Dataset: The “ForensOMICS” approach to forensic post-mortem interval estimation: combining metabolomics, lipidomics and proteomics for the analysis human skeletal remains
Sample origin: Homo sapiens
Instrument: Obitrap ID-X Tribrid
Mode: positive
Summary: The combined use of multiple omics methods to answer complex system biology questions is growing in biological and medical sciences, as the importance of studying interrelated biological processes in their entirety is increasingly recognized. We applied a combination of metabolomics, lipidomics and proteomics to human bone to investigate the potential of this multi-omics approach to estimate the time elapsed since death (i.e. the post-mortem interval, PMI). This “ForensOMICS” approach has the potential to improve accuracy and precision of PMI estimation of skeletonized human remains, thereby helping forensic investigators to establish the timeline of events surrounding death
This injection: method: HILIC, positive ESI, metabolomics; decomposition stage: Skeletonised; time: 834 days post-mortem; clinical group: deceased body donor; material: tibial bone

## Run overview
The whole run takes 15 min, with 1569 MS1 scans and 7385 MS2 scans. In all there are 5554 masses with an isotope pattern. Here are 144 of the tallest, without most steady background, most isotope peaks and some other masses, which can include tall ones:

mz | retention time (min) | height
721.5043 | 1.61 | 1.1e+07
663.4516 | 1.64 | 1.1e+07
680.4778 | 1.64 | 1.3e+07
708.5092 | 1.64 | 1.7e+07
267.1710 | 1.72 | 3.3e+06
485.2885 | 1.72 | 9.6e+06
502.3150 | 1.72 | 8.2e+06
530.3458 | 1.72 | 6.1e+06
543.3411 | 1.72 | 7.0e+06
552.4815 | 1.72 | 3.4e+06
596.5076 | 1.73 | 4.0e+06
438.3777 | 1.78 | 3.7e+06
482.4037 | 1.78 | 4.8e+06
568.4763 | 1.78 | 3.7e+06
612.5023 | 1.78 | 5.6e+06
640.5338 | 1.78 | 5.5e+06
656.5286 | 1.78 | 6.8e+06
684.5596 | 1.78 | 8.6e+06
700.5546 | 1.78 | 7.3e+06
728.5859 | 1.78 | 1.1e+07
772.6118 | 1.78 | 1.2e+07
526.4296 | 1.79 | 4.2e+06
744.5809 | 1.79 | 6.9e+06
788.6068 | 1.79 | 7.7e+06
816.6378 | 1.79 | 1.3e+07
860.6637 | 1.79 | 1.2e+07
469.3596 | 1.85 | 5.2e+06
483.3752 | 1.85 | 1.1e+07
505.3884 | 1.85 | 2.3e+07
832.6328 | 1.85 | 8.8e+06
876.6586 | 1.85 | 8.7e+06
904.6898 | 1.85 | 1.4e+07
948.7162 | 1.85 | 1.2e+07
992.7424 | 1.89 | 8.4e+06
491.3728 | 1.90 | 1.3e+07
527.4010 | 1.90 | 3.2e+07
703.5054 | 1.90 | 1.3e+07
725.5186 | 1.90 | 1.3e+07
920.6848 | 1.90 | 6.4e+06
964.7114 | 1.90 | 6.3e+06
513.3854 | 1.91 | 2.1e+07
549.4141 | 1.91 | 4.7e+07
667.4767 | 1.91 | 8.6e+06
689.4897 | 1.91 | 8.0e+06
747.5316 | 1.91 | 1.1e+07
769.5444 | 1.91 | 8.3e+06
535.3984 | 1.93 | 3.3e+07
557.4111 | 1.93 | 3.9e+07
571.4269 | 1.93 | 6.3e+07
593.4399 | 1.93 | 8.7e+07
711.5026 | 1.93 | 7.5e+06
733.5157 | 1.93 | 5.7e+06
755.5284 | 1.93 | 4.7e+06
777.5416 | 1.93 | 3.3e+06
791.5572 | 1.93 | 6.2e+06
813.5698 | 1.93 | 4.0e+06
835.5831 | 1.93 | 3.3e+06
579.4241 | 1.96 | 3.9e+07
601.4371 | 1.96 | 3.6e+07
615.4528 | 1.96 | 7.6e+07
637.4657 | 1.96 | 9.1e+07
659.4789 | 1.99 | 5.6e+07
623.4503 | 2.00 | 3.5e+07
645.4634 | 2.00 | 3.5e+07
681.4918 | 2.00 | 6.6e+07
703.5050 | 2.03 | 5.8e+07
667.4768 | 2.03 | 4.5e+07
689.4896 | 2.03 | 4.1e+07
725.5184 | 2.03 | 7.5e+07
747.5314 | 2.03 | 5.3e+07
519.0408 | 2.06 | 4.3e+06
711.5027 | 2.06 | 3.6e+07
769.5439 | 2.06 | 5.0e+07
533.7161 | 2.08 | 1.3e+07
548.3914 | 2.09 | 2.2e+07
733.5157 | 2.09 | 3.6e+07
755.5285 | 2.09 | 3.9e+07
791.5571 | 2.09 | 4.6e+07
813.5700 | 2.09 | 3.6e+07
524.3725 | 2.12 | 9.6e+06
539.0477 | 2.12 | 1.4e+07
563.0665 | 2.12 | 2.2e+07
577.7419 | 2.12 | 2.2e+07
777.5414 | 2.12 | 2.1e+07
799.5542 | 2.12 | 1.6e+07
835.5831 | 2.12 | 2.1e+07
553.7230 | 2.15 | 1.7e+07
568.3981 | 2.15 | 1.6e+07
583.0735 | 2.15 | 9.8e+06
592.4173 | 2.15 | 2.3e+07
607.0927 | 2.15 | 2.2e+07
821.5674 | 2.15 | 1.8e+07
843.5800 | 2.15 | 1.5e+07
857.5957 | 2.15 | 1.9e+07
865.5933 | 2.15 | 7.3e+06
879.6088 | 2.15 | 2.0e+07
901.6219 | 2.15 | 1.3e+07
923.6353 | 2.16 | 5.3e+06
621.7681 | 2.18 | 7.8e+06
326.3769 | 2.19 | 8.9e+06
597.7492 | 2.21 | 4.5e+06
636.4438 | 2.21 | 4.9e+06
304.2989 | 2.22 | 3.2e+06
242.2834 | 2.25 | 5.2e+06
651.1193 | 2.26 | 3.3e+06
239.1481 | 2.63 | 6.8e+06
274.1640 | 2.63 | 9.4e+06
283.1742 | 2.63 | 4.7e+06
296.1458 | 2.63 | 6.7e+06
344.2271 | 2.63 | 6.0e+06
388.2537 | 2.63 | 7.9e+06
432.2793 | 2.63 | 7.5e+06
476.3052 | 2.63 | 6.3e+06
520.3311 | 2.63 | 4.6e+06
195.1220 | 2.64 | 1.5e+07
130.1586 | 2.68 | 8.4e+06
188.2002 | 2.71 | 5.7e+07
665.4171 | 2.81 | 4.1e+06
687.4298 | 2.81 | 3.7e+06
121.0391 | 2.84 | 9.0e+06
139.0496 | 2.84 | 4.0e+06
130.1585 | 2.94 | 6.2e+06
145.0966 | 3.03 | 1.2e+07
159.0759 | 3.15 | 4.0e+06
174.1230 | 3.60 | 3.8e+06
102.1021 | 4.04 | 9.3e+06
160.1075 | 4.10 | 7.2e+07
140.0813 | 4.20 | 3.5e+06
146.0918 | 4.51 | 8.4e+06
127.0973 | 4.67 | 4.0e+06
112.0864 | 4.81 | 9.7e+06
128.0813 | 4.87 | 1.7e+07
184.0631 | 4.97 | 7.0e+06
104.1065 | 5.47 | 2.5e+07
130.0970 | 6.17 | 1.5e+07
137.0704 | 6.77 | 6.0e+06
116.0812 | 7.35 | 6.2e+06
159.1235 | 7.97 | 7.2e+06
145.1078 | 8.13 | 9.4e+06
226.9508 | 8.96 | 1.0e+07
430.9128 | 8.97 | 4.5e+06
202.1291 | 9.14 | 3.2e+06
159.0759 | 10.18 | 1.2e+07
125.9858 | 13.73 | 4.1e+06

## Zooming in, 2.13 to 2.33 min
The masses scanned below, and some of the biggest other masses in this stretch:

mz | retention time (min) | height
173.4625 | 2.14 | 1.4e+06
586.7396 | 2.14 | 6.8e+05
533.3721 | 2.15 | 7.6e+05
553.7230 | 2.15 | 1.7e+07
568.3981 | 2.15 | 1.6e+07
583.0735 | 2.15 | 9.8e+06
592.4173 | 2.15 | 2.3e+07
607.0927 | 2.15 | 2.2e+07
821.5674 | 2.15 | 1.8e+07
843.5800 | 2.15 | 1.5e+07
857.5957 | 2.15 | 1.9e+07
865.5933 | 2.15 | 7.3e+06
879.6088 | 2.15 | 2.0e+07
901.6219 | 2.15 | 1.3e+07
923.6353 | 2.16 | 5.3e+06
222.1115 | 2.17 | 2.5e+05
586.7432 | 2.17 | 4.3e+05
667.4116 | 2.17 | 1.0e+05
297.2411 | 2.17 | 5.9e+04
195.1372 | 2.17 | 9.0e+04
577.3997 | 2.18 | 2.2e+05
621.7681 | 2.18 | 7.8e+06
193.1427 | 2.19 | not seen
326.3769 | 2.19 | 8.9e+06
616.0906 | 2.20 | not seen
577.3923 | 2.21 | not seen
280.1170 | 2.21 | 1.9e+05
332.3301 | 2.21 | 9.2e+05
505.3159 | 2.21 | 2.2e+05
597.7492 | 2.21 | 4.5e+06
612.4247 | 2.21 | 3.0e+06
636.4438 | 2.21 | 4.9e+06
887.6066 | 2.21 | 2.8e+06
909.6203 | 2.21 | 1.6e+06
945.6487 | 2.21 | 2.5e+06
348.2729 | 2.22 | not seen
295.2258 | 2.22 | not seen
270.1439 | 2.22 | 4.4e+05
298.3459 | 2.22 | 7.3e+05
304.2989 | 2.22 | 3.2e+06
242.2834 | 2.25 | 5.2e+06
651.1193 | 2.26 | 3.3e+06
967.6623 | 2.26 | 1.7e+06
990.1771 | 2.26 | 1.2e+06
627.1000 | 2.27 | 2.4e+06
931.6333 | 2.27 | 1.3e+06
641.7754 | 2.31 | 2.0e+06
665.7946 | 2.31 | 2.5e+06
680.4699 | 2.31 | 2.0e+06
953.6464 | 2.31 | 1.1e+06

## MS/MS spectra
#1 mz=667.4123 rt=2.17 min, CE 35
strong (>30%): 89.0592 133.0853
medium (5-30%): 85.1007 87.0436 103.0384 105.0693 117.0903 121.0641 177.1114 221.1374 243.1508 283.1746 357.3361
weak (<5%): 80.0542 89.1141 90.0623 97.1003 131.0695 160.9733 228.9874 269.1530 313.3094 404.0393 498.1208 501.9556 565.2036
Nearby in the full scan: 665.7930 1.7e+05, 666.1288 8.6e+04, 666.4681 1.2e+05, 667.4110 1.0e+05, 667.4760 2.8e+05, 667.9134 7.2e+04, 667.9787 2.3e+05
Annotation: No confident match or formula. The spectrum may be mixed.

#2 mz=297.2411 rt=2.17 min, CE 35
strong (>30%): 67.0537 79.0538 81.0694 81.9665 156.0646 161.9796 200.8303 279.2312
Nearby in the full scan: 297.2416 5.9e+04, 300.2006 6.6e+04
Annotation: Ion formula C18H33O3+; adduct and structure open.
Peaks: 67.0537: C5H7+ | 79.0538: C6H7+ | 81.0694: C6H9+ | 279.2312: C18H31O2+ (H2O lost)

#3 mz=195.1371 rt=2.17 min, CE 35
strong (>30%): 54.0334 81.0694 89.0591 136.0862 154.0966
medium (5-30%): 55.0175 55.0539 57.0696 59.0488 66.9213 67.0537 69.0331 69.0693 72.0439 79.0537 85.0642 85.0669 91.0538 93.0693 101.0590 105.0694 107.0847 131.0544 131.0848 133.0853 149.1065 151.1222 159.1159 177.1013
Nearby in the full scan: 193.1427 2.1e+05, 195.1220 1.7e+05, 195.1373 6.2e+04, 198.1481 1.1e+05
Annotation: Ion C12H19O2+, likely [M+H]+ of C12H18O2; structure open. The spectrum may be mixed.
Peaks: 55.0175: C3H3O+ (C9H16O lost) | 55.0539: C4H7+ (C8H12O2 lost) | 57.0696: C4H9+ (C8H10O2 lost) | 59.0488: C3H7O+ (C9H12O lost) | 67.0537: C5H7+ (C7H12O2 lost) | 69.0331: C4H5O+ (C8H14O lost) | 69.0693: C5H9+ (C7H10O2 lost) | 79.0537: C6H7+ (C6H12O2 lost) | 81.0694: C6H9+ (C6H10O2 lost) | 85.0642: C5H9O+ (C7H10O lost) | 91.0538: C7H7+ (C5H12O2 lost) | 93.0693: C7H9+ (C5H10O2 lost) | 101.0590: C5H9O2+ (C7H10 lost) | 105.0694: C8H9+ (C4H10O2 lost) | 107.0847: C8H11+ (C4H8O2 lost) | 131.0848: C10H11+ | 159.1159: C12H15+ (2 H2O lost)

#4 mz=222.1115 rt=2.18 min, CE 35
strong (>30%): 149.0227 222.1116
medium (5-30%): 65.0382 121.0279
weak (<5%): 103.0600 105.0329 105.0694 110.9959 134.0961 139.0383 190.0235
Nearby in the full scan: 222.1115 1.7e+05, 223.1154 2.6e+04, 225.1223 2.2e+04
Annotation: Ion formula C12H16NO3+; adduct and structure open.
Peaks: 65.0382: C5H5+ (C7H11NO3 lost) | 121.0279: C7H5O2+ (C5H11NO lost) | 139.0383: C7H7O3+ (C5H9N lost) | 149.0227: C8H5O3+ (C4H11N lost) | 222.1116: C12H16NO3+ (precursor)

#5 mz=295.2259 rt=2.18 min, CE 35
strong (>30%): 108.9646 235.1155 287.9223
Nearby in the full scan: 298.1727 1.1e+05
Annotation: Ion formula C18H31O3+; adduct and structure open. This scan alone may not settle the call. Some main peaks are unassigned, so the spectrum may be mixed.

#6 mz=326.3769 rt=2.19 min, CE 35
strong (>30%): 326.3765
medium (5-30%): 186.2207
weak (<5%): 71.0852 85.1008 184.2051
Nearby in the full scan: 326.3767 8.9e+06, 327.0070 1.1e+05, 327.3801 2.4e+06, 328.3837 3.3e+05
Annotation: Likely Didecyl-dimethylammonium, CCCCCCCCCC[N+](C)(C)CCCCCCCCCC or a close isomer (C22H48N, [M]+). Class: Organonitrogen compounds.
Peaks: 71.0852: C5H11+ | 85.1008: C6H13+ | 184.2051: C12H26N+ (C10H22 lost) | 186.2207: C12H28N+ (C10H20 lost) | 326.3765: C22H48N+ (precursor)

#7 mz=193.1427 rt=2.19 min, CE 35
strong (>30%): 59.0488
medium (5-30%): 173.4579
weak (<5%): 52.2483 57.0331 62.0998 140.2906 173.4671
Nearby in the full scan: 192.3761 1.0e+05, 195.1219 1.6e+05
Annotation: Ion C9H21O4+, likely [M+H]+ of C9H20O4; structure open.
Peaks: 59.0488: C3H7O+ (C6H14O3 lost)
Candidates for C9H20O4 [M+H]+, with the chance of each: 2-[2-(2-hydroxypropoxy)propoxy]propan-1-ol, CC(O)COC(C)COC(C)CO 19% | 1-[2-(2-hydroxypropoxy)propoxy]propan-2-ol, CC(O)COCC(C)OCC(C)O 10% | 3-[3-(3-hydroxypropoxy)propoxy]propan-1-ol, OCCCOCCCOCCCO 7% | something else 64%

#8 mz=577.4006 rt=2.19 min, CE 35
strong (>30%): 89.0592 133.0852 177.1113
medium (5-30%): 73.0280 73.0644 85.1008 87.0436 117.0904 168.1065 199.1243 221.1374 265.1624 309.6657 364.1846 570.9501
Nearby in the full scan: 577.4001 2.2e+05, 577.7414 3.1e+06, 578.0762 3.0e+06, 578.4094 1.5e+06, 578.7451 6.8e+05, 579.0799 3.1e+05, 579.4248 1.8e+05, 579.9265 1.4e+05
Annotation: Not annotated. The spectrum may be mixed.

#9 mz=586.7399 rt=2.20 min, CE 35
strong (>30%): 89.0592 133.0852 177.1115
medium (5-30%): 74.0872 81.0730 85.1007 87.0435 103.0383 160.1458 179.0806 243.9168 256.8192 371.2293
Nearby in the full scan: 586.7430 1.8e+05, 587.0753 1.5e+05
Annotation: Reads as multiply charged ion. This ion alone may not settle the call.

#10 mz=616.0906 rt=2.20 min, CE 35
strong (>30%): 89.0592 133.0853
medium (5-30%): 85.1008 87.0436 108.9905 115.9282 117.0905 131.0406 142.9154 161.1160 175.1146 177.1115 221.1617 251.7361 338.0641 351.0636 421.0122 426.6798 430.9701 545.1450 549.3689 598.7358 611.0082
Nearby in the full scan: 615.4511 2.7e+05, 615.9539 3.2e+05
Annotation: No confident match or formula.

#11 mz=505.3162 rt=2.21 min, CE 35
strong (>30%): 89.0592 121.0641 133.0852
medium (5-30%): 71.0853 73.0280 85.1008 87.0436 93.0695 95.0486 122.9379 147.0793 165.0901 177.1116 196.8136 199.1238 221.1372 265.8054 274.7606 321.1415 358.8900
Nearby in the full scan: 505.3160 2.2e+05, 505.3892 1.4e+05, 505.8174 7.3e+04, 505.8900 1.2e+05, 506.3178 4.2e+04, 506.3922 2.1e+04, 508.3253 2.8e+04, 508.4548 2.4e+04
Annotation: Unknown. The spectrum may be mixed.

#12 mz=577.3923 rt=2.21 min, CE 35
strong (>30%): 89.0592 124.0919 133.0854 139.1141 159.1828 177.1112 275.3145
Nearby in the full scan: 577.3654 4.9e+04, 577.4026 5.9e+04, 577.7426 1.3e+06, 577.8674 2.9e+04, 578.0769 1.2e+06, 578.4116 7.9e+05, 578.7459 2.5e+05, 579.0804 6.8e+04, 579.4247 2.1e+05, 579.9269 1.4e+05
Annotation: Best ion formula, uncertain: C30H57O10+.
Peaks: 89.0592: C4H9O2+ | 133.0854: C6H13O3+ | 177.1112: C8H17O4+
Candidates for C30H56O10 [M+H]+, with the chance of each: CCCCCCCCCCCCCCCOCCOCCOCCOCCOCCOC(=O)CCC(=O)C(=O)O 12% | C=C(C)C(=O)OCCOCCOCCOCCOCCOCCOCCOC(=O)CCCCCCCCCCC 6% | something else 82%

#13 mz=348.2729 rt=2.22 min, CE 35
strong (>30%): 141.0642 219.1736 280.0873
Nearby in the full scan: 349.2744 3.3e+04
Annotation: Best ion formula, uncertain: C18H38NO5+.
Peaks: 219.1736: C15H23O+

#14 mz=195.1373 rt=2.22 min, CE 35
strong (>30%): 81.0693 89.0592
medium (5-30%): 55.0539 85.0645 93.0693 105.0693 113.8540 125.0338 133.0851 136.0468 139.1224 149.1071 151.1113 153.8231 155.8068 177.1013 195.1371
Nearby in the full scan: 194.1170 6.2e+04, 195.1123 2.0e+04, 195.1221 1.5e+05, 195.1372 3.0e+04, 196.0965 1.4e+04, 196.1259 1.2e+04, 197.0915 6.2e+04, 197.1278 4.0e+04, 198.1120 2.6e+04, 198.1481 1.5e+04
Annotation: Ion formula C12H19O2+; adduct and structure open.
Peaks: 55.0539: C4H7+ (C8H12O2 lost) | 81.0693: C6H9+ (C6H10O2 lost) | 85.0645: C5H9O+ (C7H10O lost) | 93.0693: C7H9+ (C5H10O2 lost) | 105.0693: C8H9+ (C4H10O2 lost) | 151.1113: C10H15O+ (C2H4O lost) | 195.1371: C12H19O2+ (precursor)
Candidates for C12H18O2 [M+H]+, with the chance of each: Sedanolide, CCCCC1OC(=O)C2=CCCCC21 38% | 13-oxabicyclo[10.1.0]trideca-4,8-dien-2-ol, OC1CC=CCCC=CCCC2OC12 8% | 13-oxabicyclo[10.1.0]trideca-5,9-dien-2-ol, OC1CCC=CCCC=CCC2OC12 8% | something else 46%

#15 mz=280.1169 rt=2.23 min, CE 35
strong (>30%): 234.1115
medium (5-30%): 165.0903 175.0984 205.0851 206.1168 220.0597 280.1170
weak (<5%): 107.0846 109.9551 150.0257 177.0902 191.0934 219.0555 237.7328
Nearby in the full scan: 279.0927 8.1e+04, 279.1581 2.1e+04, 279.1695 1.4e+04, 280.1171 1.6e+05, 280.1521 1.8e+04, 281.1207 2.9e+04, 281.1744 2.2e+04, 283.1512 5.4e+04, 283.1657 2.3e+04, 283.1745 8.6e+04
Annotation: Ion C14H18NO5+, likely [M+H]+ of C14H17NO5; structure open.
Peaks: 165.0903: C10H13O2+ (C4H5NO3 lost) | 177.0902: C11H13O2+ (C3H5NO3 lost) | 205.0851: C12H13O3+ (C2H5NO2 lost) | 206.1168: C12H16NO2+ (C2H2O3 lost) | 220.0597: C11H10NO4+ (C3H8O lost) | 234.1115: C13H16NO3+ (CH2O2 lost) | 280.1170: C14H18NO5+ (precursor)
Candidates for C14H17NO5 [M+H]+, with the chance of each: COc1cc2c(cc1OC)CC(=O)N(CC(=O)O)CC2 (in silico) 10% | COc1cc2c(cc1OC)C1(O)COCC(=O)N1CC2 4% | something else 86%

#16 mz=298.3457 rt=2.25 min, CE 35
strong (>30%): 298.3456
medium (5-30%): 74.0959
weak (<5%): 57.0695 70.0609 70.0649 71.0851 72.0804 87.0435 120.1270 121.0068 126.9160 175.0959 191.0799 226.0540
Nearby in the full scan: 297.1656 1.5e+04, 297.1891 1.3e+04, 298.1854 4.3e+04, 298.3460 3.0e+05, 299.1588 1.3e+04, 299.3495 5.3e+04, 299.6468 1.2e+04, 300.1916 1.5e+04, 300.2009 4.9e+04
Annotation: Likely Ethyl-hexadecyl-dimethylammonium, CCCCCCCCCCCCCCCC[N+](C)(C)CC or a close isomer (C20H44N, [M]+).
Peaks: 57.0695: C4H9+ | 71.0851: C5H11+ | 72.0804: C4H10N+ | 74.0959: C4H12N+ | 298.3456: C20H44N+ (precursor)

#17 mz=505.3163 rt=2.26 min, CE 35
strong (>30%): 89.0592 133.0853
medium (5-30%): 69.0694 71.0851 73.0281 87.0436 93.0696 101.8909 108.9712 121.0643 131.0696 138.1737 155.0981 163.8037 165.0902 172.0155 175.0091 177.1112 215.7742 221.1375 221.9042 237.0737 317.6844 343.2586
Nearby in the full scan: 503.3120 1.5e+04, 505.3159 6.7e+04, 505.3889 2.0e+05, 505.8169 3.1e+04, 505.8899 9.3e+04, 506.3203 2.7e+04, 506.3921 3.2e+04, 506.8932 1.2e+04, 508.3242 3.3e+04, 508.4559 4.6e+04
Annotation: Unknown. The spectrum may be mixed.

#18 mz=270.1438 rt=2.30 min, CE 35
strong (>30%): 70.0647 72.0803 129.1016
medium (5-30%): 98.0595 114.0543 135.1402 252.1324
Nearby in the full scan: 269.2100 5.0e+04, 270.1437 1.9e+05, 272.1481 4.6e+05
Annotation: Ion C12H20N3O4+, likely [M+H]+ of C12H19N3O4; structure open.
Peaks: 70.0647: C4H8N+ | 72.0803: C4H10N+ (C8H10N2O4 lost) | 98.0595: C5H8NO+ (C7H12N2O3 lost) | 114.0543: C5H8NO2+ (C7H12N2O2 lost) | 129.1016: C6H13N2O+ (C6H7NO3 lost) | 252.1324: C12H18N3O3+ (H2O lost)

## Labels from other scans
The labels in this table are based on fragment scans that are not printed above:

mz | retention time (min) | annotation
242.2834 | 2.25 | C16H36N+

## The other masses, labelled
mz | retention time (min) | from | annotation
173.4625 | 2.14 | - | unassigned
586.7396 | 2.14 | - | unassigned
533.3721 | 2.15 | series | likely a PEG-type polymer or detergent, one of a series with steps of C2H4O
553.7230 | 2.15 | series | likely a PEG-type polymer or detergent, one of a series with steps of C2H4O
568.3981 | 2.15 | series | likely a PEG-type polymer or detergent, one of a series with steps of C2H4O
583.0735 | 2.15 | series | likely a PEG-type polymer or detergent, one of a series with steps of C2H4O
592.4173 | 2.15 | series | likely a PEG-type polymer or detergent, one of a series with steps of C2H4O
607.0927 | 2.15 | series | likely a PEG-type polymer or detergent, one of a series with steps of C2H4O
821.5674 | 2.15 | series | likely a PEG-type polymer or detergent, one of a series with steps of C2H4O
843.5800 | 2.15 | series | likely a PEG-type polymer or detergent, one of a series with steps of C2H4O
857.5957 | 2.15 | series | likely a PEG-type polymer or detergent, one of a series with steps of C2H4O
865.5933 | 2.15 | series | likely a PEG-type polymer or detergent, one of a series with steps of C2H4O
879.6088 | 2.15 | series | likely a PEG-type polymer or detergent, one of a series with steps of C2H4O
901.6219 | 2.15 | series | likely a PEG-type polymer or detergent, one of a series with steps of C2H4O
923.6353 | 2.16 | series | likely a PEG-type polymer or detergent, one of a series with steps of C2H4O
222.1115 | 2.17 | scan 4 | C12H16NO3+
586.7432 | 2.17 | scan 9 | probably a multiply charged ion
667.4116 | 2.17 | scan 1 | unassigned
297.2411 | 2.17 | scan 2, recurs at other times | C18H33O3+ (perhaps background, or a peak's tail)
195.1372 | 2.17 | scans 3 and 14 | probably C12H18O2 [M+H]+ (the spectrum may be mixed)
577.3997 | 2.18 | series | likely a PEG-type polymer or detergent, one of a series with steps of C2H4O
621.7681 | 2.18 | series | likely a PEG-type polymer or detergent, one of a series with steps of C2H4O
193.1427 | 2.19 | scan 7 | probably C9H20O4 [M+H]+ (not in the survey scan, so doubtful)
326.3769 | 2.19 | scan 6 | likely Didecyl-dimethylammonium or an isomer, C22H48N [M]+, usually a lab contaminant
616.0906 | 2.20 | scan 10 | unassigned
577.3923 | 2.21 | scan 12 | tentatively C30H57O10+ (not in the survey scan, so doubtful)
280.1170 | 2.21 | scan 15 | probably C14H17NO5 [M+H]+
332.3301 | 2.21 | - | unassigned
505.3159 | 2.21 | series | likely a PEG-type polymer or detergent, one of a series with steps of C2H4O
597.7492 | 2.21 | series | likely a PEG-type polymer or detergent, one of a series with steps of C2H4O
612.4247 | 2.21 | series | likely a PEG-type polymer or detergent, one of a series with steps of C2H4O
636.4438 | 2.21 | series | likely a PEG-type polymer or detergent, one of a series with steps of C2H4O
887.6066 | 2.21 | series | likely a PEG-type polymer or detergent, one of a series with steps of C2H4O
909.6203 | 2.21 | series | likely a PEG-type polymer or detergent, one of a series with steps of C2H4O
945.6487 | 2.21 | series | likely a PEG-type polymer or detergent, one of a series with steps of C2H4O
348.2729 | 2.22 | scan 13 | tentatively C18H38NO5+ (not in the survey scan, so doubtful)
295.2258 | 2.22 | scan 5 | probably C18H31O3+ (the spectrum may be mixed) (not in the survey scan, so doubtful)
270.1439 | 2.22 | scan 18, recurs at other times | probably C12H19N3O4 [M+H]+ (perhaps background, or a peak's tail)
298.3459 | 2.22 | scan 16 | likely Ethyl-hexadecyl-dimethylammonium or an isomer, C20H44N [M]+, usually a lab contaminant
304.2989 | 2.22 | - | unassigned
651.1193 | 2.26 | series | likely a PEG-type polymer or detergent, one of a series with steps of C2H4O
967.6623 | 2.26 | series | likely a PEG-type polymer or detergent, one of a series with steps of C2H4O
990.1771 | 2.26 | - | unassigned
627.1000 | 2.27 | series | likely a PEG-type polymer or detergent, one of a series with steps of C2H4O
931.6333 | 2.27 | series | likely a PEG-type polymer or detergent, one of a series with steps of C2H4O
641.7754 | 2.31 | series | likely a PEG-type polymer or detergent, one of a series with steps of C2H4O
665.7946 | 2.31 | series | likely a PEG-type polymer or detergent, one of a series with steps of C2H4O
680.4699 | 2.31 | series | likely a PEG-type polymer or detergent, one of a series with steps of C2H4O
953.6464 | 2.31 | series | likely a PEG-type polymer or detergent, one of a series with steps of C2H4O